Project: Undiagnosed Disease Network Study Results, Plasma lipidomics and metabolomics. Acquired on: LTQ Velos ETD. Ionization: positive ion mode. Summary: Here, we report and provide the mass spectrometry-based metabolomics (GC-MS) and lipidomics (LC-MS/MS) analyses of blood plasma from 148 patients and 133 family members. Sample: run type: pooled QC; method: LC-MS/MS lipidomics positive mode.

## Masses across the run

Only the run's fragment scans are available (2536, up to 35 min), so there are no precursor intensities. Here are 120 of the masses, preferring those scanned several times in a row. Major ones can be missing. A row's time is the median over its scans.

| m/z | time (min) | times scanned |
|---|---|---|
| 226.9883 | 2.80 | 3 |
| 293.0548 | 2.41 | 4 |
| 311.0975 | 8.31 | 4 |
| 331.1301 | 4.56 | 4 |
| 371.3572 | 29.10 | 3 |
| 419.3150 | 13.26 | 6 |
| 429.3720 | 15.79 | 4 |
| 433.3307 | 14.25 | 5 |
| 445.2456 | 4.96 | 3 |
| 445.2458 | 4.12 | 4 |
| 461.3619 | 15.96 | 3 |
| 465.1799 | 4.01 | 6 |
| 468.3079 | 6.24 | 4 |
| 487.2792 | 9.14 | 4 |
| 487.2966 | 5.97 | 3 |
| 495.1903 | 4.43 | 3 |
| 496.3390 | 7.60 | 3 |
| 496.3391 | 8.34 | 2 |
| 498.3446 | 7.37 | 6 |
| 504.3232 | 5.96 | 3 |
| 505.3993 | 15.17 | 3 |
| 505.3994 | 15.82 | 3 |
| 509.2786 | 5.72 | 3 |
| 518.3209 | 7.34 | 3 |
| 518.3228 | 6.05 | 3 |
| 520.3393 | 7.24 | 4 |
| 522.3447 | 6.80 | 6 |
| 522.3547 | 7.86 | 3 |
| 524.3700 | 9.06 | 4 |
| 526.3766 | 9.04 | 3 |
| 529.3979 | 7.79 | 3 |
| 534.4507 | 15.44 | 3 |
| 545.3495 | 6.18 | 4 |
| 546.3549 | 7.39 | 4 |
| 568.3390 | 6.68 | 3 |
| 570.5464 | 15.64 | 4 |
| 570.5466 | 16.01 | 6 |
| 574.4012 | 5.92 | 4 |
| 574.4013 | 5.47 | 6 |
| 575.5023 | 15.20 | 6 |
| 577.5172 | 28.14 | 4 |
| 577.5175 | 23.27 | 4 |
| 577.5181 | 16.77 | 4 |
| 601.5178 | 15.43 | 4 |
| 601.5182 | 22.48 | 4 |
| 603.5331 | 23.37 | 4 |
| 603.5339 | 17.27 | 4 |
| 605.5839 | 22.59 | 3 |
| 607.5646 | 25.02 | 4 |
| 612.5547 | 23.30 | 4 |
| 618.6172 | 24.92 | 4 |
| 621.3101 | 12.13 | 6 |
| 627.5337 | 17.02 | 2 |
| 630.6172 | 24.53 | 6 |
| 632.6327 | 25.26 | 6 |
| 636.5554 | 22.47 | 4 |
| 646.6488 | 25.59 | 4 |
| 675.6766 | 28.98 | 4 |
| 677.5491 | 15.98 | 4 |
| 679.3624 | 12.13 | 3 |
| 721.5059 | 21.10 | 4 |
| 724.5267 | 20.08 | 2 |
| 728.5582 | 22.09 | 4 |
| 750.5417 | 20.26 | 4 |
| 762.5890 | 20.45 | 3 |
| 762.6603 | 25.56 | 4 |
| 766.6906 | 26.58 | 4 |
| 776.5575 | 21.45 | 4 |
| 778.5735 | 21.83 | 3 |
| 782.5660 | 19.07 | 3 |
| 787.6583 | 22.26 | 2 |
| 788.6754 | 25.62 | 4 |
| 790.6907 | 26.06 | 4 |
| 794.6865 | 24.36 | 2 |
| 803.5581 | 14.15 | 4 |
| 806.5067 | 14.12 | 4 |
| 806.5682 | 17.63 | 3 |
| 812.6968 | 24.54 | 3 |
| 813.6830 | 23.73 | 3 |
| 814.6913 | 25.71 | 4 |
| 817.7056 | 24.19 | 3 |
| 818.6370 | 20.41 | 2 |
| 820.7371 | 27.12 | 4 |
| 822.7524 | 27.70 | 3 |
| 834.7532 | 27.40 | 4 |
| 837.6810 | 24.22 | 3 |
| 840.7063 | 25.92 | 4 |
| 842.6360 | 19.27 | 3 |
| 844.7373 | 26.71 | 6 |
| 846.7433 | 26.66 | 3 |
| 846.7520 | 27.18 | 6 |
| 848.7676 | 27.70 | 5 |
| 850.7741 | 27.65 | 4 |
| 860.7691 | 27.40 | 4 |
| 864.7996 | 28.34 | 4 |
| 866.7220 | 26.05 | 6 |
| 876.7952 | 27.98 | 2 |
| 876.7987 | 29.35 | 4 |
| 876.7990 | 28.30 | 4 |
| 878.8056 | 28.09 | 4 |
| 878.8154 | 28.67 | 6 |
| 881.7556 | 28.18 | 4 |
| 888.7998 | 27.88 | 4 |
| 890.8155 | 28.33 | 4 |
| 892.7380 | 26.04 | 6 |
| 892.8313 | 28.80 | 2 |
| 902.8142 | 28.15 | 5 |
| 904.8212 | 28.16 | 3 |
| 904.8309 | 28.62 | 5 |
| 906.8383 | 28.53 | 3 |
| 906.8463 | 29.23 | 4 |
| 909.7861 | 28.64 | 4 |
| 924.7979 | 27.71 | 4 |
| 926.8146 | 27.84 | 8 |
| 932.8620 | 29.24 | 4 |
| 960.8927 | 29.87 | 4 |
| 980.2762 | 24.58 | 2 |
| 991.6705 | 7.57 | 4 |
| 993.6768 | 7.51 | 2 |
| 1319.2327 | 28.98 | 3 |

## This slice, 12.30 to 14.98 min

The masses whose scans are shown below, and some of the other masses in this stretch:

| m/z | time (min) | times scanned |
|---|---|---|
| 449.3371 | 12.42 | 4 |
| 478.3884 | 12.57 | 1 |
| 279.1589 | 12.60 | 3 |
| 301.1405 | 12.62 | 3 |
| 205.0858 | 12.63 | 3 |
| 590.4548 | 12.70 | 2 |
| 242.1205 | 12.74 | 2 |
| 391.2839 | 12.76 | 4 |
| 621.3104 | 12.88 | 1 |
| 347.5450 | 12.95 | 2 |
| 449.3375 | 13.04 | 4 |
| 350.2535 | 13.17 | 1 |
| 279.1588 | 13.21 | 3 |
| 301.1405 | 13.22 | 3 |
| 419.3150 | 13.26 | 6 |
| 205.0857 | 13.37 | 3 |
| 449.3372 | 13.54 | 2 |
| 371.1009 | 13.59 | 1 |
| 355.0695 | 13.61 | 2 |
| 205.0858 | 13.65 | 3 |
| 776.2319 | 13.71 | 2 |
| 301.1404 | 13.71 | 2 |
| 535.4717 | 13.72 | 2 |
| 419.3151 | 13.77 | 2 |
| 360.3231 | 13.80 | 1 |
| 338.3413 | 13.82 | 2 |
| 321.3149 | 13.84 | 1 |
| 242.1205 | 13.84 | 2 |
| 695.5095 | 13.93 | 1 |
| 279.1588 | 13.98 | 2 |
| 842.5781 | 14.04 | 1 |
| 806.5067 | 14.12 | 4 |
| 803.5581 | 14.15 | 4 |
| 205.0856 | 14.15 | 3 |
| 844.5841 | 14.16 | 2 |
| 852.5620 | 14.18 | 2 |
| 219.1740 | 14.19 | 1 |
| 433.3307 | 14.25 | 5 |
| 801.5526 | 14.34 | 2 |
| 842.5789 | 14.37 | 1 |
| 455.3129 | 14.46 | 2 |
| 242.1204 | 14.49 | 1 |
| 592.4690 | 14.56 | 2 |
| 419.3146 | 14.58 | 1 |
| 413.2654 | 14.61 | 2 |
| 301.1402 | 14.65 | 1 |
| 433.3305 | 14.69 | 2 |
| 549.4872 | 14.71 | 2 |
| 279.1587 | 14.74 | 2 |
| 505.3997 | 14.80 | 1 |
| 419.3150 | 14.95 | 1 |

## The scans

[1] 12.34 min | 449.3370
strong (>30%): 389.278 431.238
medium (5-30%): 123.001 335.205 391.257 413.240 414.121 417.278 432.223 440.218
Ion formula probably C26H45N2O4+. This scan alone may not settle the call. Much of the strong signal is not assigned to this ion.

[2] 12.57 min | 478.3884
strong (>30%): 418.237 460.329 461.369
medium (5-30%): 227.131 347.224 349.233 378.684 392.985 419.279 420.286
Ion formula probably C29H52NO4+. This scan alone may not settle the call. Much of the strong signal is not assigned to this ion.

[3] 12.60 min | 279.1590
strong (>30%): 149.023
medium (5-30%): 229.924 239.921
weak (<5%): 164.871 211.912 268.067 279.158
Ion C16H23O4+, likely [M+H]+ of C16H22O4; structure open. Confidence 0.92. Likely class: Benzene and substituted derivatives.
Peak formulas, by exact mass:
- 279.158: C16H23O4+ (precursor)
- 149.023: C8H5O3+ (loss of C8H18O)

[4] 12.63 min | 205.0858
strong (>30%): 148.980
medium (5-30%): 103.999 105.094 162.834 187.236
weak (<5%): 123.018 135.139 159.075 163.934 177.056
Ion formula probably C12H13O3+. This scan alone may not settle the call. Much of the strong signal is not assigned to this ion.

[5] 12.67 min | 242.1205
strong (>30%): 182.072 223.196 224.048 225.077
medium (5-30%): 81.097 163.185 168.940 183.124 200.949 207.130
Ion formula probably C12H20NO2S+. This scan alone may not settle the call. Much of the strong signal is not assigned to this ion.

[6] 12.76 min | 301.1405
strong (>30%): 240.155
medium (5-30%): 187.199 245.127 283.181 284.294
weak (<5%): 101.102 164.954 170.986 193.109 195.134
The ion is C16H22NaO4+. This ion alone may not settle the call. Much of the strong signal is not assigned to this ion.

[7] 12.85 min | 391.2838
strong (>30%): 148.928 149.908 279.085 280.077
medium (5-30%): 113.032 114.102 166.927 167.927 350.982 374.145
Ion formula probably C24H39O4+. This scan alone may not settle the call. Much of the strong signal is not assigned to this ion.

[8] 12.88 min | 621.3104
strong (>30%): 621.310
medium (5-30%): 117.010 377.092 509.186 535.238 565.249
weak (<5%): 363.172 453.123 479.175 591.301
Ion C33H51O7P2+, likely [M+H]+ of C33H50O7P2; structure open. This scan alone may not settle the call. Confidence 0.88.
Ranked candidates for C33H50O7P2 [M+H]+:
- 0.29 CC(C)(C)c1ccc(OP2OCC3(CO2)COP(=O)(Oc2ccc(C(C)(C)C)cc2C(C)(C)C)OC3)c(C(C)(C)C)c1
- 0.03 CC(C)(C)c1ccc(OP2(=O)OCC3(CO2)COP(=O)(c2ccc(C(C)(C)C)cc2C(C)(C)C)OC3)c(C(C)(C)C)c1 (in silico)
- 0.68 none of these
Peak formulas, by exact mass:
- 621.310: C33H51O7P2+ (precursor)
- 591.301: C32H49O6P2+ (loss of CH2O)
- 565.249: C29H43O7P2+ (loss of C4H8)
- 535.238: C28H41O6P2+ (loss of C5H10O)
- 509.186: C25H35O7P2+ (loss of C8H16)
- 479.175: C24H33O6P2+ (loss of C9H18O)
- 453.123: C21H27O7P2+ (loss of C12H24)
- 377.092: C15H23O7P2+
- 363.172: C20H28O4P+

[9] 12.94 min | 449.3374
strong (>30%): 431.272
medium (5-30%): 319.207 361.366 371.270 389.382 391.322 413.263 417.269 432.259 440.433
Ion formula probably C26H45N2O4+. This scan alone may not settle the call. Much of the strong signal is not assigned to this ion.

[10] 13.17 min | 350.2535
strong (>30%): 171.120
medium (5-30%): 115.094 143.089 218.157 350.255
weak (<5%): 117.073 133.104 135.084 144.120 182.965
Formula candidates: C18H40NOS2+, score 0.14.

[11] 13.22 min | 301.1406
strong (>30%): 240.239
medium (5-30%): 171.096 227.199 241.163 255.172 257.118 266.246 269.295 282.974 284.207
The ion is C16H22NaO4+. This ion alone may not settle the call. Much of the strong signal is not assigned to this ion.

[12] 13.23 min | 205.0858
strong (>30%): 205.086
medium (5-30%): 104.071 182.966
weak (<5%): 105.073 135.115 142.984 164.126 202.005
Ion formula probably C12H13O3+. This scan alone may not settle the call.

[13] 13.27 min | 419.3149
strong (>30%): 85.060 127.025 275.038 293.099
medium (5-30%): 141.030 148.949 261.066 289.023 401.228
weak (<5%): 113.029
The ion is C26H43O4+. This scan alone may not settle the call. Much of the strong signal is not assigned to this ion.

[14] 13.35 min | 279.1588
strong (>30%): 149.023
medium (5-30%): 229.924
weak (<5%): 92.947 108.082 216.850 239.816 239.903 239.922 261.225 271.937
Ion C16H23O4+, likely [M+H]+ of C16H22O4; structure open. Confidence 0.92. Likely class: Benzene and substituted derivatives.
Peak formulas, by exact mass:
- 149.023: C8H5O3+ (loss of C8H18O)

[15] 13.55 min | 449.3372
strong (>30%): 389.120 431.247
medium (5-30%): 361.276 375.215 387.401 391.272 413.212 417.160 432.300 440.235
Ion formula probably C26H45N2O4+. This scan alone may not settle the call. Much of the strong signal is not assigned to this ion.

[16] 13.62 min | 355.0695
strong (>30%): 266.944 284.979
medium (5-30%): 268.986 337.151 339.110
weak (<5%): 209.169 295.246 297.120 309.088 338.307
Reads as inorganic or metal-containing ion. Confidence 0.80.

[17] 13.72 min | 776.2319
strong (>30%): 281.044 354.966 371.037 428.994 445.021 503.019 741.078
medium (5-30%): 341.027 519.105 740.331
Reads as siloxane background ion. This scan alone may not settle the call. Confidence 0.93.

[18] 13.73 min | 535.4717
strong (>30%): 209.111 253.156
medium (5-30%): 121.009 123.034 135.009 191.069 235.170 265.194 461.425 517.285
Ion formula probably C34H63O4+. This scan alone may not settle the call. Much of the strong signal is not assigned to this ion.

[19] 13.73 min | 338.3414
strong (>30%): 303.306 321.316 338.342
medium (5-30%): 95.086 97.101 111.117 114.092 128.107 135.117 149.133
[M+H]+ of FA 22:1 amide, C22H43NO; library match, given at the level the spectrum supports. Class: fatty acid amide.
Peak formulas, by exact mass:
- 338.342: C22H44NO+ (precursor)
- 321.316: C22H41O+ (loss of NH3)
- 303.306: C22H39+ (loss of H2O + NH3)
- 149.133: C11H17+
- 135.117: C10H15+
- 128.107: C7H14NO+
- 114.092: C6H12NO+
- 111.117: C8H15+
- 97.101: C7H13+

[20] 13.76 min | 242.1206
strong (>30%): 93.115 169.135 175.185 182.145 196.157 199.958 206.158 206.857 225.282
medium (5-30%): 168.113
Ion formula probably C12H20NO2S+. This scan alone may not settle the call. Much of the strong signal is not assigned to this ion.

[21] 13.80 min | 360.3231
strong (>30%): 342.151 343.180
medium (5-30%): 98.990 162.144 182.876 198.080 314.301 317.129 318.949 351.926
Elutes with scan 19, and the two masses fit one molecule, C22H43NO, as [M+H]+ there and [M+Na]+ here. The ion is then C22H43NNaO+.

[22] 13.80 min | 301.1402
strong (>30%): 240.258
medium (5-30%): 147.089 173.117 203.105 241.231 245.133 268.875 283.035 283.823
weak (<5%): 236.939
Ion formula probably C16H22NaO4+. This scan alone may not settle the call. Much of the strong signal is not assigned to this ion.

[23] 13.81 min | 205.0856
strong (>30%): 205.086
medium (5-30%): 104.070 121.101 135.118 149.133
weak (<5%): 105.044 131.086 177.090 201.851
The ion is C12H13O3+. This scan alone may not settle the call.

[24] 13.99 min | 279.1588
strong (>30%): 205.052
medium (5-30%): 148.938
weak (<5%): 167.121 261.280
Ion formula probably C16H23O4+. Much of the strong signal is not assigned to this ion.

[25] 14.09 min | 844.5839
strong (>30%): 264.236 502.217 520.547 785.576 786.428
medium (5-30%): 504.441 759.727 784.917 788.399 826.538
Ion formula probably C49H83NO8P+. This scan alone may not settle the call. Much of the strong signal is not assigned to this ion.

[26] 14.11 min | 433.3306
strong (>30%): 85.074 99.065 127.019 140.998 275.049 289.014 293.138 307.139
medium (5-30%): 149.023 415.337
Ion formula probably C27H45O4+. This scan alone may not settle the call. Much of the strong signal is not assigned to this ion.

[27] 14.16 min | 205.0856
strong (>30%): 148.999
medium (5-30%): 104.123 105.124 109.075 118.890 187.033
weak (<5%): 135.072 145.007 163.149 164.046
Ion formula probably C12H13O3+. This scan alone may not settle the call. Much of the strong signal is not assigned to this ion.

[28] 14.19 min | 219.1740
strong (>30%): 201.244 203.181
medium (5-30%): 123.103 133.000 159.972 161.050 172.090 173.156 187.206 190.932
The ion is C15H23O+. This scan alone may not settle the call. Much of the strong signal is not assigned to this ion.

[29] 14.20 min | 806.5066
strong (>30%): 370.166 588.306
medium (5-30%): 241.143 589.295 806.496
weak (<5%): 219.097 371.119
Ion C48H69N3NaO6+, likely [M+Na]+ of C48H69N3O6; structure open. Confidence 0.75. Likely class: Benzene and substituted derivatives. This scan alone may not settle the call.
Peak formulas, by exact mass:
- 370.166: C21H24NO5+
- 241.143: C13H21O4+

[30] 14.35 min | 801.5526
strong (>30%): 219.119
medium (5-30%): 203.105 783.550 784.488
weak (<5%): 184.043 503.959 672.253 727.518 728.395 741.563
Ion formula probably C48H73N4O6+. This ion alone may not settle the call.

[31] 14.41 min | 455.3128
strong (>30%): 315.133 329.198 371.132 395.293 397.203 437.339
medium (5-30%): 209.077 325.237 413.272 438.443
Ion formula probably C27H44NaO4+. This ion alone may not settle the call.

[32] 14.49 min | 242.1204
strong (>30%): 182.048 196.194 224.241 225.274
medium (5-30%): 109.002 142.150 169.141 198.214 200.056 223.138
Ion formula probably C12H20NO2S+. This scan alone may not settle the call. Much of the strong signal is not assigned to this ion.

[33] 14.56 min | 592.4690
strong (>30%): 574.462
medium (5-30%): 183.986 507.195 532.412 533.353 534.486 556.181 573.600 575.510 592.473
Likely the lipid LPC O-24:1 (C32H66NO6P, [M+H]+). This scan alone may not settle the call. Confidence 0.89.
Peak formulas, by exact mass:
- 592.473: C32H67NO6P+ (precursor)
- 574.462: C32H65NO5P+ (loss of H2O)
- 532.412: C29H59NO5P+ (loss of C3H8O)

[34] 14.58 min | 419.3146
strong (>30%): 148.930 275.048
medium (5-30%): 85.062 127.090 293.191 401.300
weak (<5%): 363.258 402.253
Ion formula probably C26H43O4+. Much of the strong signal is not assigned to this ion.

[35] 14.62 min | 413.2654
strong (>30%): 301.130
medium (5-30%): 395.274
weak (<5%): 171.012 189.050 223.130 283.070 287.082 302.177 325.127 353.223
Ion formula probably C24H38NaO4+. This ion alone may not settle the call. Much of the strong signal is not assigned to this ion.

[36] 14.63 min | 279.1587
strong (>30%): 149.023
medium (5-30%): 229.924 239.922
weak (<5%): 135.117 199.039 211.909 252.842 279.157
Ion C16H23O4+, likely [M+H]+ of C16H22O4; structure open. Confidence 0.92. Likely class: Benzene and substituted derivatives.
Peak formulas, by exact mass:
- 279.157: C16H23O4+ (precursor)
- 149.023: C8H5O3+ (loss of C8H18O)

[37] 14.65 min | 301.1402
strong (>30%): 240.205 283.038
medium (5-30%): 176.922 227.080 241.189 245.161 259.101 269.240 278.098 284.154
Ion formula probably C16H22NaO4+. This scan alone may not settle the call. Much of the strong signal is not assigned to this ion.

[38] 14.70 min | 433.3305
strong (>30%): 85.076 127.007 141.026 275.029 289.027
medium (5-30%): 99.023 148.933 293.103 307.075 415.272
Ion formula probably C27H45O4+. This scan alone may not settle the call. Much of the strong signal is not assigned to this ion.

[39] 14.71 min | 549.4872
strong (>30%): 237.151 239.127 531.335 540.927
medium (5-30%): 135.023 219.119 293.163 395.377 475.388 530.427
The ion is C35H65O4+. This scan alone may not settle the call.

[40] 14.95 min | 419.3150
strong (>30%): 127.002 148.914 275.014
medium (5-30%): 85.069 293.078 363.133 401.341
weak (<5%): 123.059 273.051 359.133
The ion is C26H43O4+. This scan alone may not settle the call. Much of the strong signal is not assigned to this ion.

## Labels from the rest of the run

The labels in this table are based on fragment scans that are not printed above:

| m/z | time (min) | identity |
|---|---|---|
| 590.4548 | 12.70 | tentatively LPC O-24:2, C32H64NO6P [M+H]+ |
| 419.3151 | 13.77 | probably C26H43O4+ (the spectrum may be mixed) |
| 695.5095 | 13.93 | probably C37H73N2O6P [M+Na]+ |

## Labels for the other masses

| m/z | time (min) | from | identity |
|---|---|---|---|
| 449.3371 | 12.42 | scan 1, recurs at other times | tentatively C26H45N2O4+ (the spectrum may be mixed) (perhaps background, or a peak's tail) |
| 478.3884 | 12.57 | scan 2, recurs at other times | tentatively C29H52NO4+ (the spectrum may be mixed) (perhaps background, or a peak's tail) |
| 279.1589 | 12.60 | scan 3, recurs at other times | probably C16H22O4 [M+H]+ (perhaps background, or a peak's tail) |
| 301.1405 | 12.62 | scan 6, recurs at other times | probably C16H22NaO4+ (the spectrum may be mixed) (perhaps background, or a peak's tail) |
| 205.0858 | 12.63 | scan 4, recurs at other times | tentatively C12H13O3+ (the spectrum may be mixed) (perhaps background, or a peak's tail) |
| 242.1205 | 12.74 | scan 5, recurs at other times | tentatively C12H20NO2S+ (the spectrum may be mixed) (perhaps background, or a peak's tail) |
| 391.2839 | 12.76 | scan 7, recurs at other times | tentatively C24H39O4+ (the spectrum may be mixed) (perhaps background, or a peak's tail) |
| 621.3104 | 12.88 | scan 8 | probably C33H50O7P2 [M+H]+ |
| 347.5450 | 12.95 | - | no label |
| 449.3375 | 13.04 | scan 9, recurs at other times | tentatively C26H45N2O4+ (the spectrum may be mixed) (perhaps background, or a peak's tail) |
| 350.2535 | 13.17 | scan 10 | no label |
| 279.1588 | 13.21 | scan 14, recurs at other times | probably C16H22O4 [M+H]+ (perhaps background, or a peak's tail) |
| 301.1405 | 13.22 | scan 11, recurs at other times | probably C16H22NaO4+ (the spectrum may be mixed) (perhaps background, or a peak's tail) |
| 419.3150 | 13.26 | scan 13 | probably C26H43O4+ (the spectrum may be mixed) |
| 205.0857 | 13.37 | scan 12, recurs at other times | tentatively C12H13O3+ (perhaps background, or a peak's tail) |
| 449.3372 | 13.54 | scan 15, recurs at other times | tentatively C26H45N2O4+ (the spectrum may be mixed) (perhaps background, or a peak's tail) |
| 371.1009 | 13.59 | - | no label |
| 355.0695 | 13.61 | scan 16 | probably an inorganic or metal-containing ion |
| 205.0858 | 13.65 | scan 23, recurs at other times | probably C12H13O3+ (perhaps background, or a peak's tail) |
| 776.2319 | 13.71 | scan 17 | probably a siloxane background ion |
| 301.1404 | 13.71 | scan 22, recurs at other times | tentatively C16H22NaO4+ (the spectrum may be mixed) (perhaps background, or a peak's tail) |
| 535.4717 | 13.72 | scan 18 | tentatively C34H63O4+ (the spectrum may be mixed) |
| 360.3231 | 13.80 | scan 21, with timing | probably [M+Na]+ of the molecule that gives 338.3413 (putatively FA 22:1 amide), usually a lab contaminant |
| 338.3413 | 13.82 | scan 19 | putatively FA 22:1 amide, C22H43NO [M+H]+, usually a lab contaminant |
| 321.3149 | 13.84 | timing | probably [M+H-NH3]+ of the molecule that gives 338.3413 (putatively FA 22:1 amide), usually a lab contaminant |
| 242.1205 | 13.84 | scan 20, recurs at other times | tentatively C12H20NO2S+ (the spectrum may be mixed) (perhaps background, or a peak's tail) |
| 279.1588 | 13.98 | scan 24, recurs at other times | tentatively C16H23O4+ (the spectrum may be mixed) (perhaps background, or a peak's tail) |
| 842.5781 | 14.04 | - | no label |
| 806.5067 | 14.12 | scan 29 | probably C48H69N3O6 [M+Na]+ |
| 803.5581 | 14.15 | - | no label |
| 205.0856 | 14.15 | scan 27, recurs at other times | tentatively C12H13O3+ (the spectrum may be mixed) (perhaps background, or a peak's tail) |
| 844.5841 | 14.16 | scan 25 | tentatively C49H83NO8P+ (the spectrum may be mixed) |
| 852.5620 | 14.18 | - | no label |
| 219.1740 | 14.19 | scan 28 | probably C15H23O+ (the spectrum may be mixed) |
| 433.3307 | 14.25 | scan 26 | tentatively C27H45O4+ (the spectrum may be mixed) |
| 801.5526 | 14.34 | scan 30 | tentatively C48H73N4O6+ |
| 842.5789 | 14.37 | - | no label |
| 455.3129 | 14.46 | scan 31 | tentatively C27H44NaO4+ |
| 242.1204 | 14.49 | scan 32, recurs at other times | tentatively C12H20NO2S+ (the spectrum may be mixed) (perhaps background, or a peak's tail) |
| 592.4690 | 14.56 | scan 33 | likely LPC O-24:1, C32H66NO6P [M+H]+ |
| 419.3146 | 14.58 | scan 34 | tentatively C26H43O4+ (the spectrum may be mixed) |
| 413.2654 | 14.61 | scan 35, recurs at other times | tentatively C24H38NaO4+ (the spectrum may be mixed) (perhaps background, or a peak's tail) |
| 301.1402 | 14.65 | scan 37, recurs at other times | tentatively C16H22NaO4+ (the spectrum may be mixed) (perhaps background, or a peak's tail) |
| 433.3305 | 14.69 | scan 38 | tentatively C27H45O4+ (the spectrum may be mixed) |
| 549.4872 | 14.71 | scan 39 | probably C35H65O4+ |
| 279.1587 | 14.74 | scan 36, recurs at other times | probably C16H22O4 [M+H]+ (perhaps background, or a peak's tail) |
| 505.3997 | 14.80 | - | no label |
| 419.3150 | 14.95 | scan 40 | probably C26H43O4+ (the spectrum may be mixed) |

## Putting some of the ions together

- At 13.82 min, 3 masses probably come from one molecule, putatively FA 22:1 amide (C22H43NO), usually a lab contaminant: 338.3413 [M+H]+, 360.3231 [M+Na]+ and 321.3149 [M+H-NH3]+.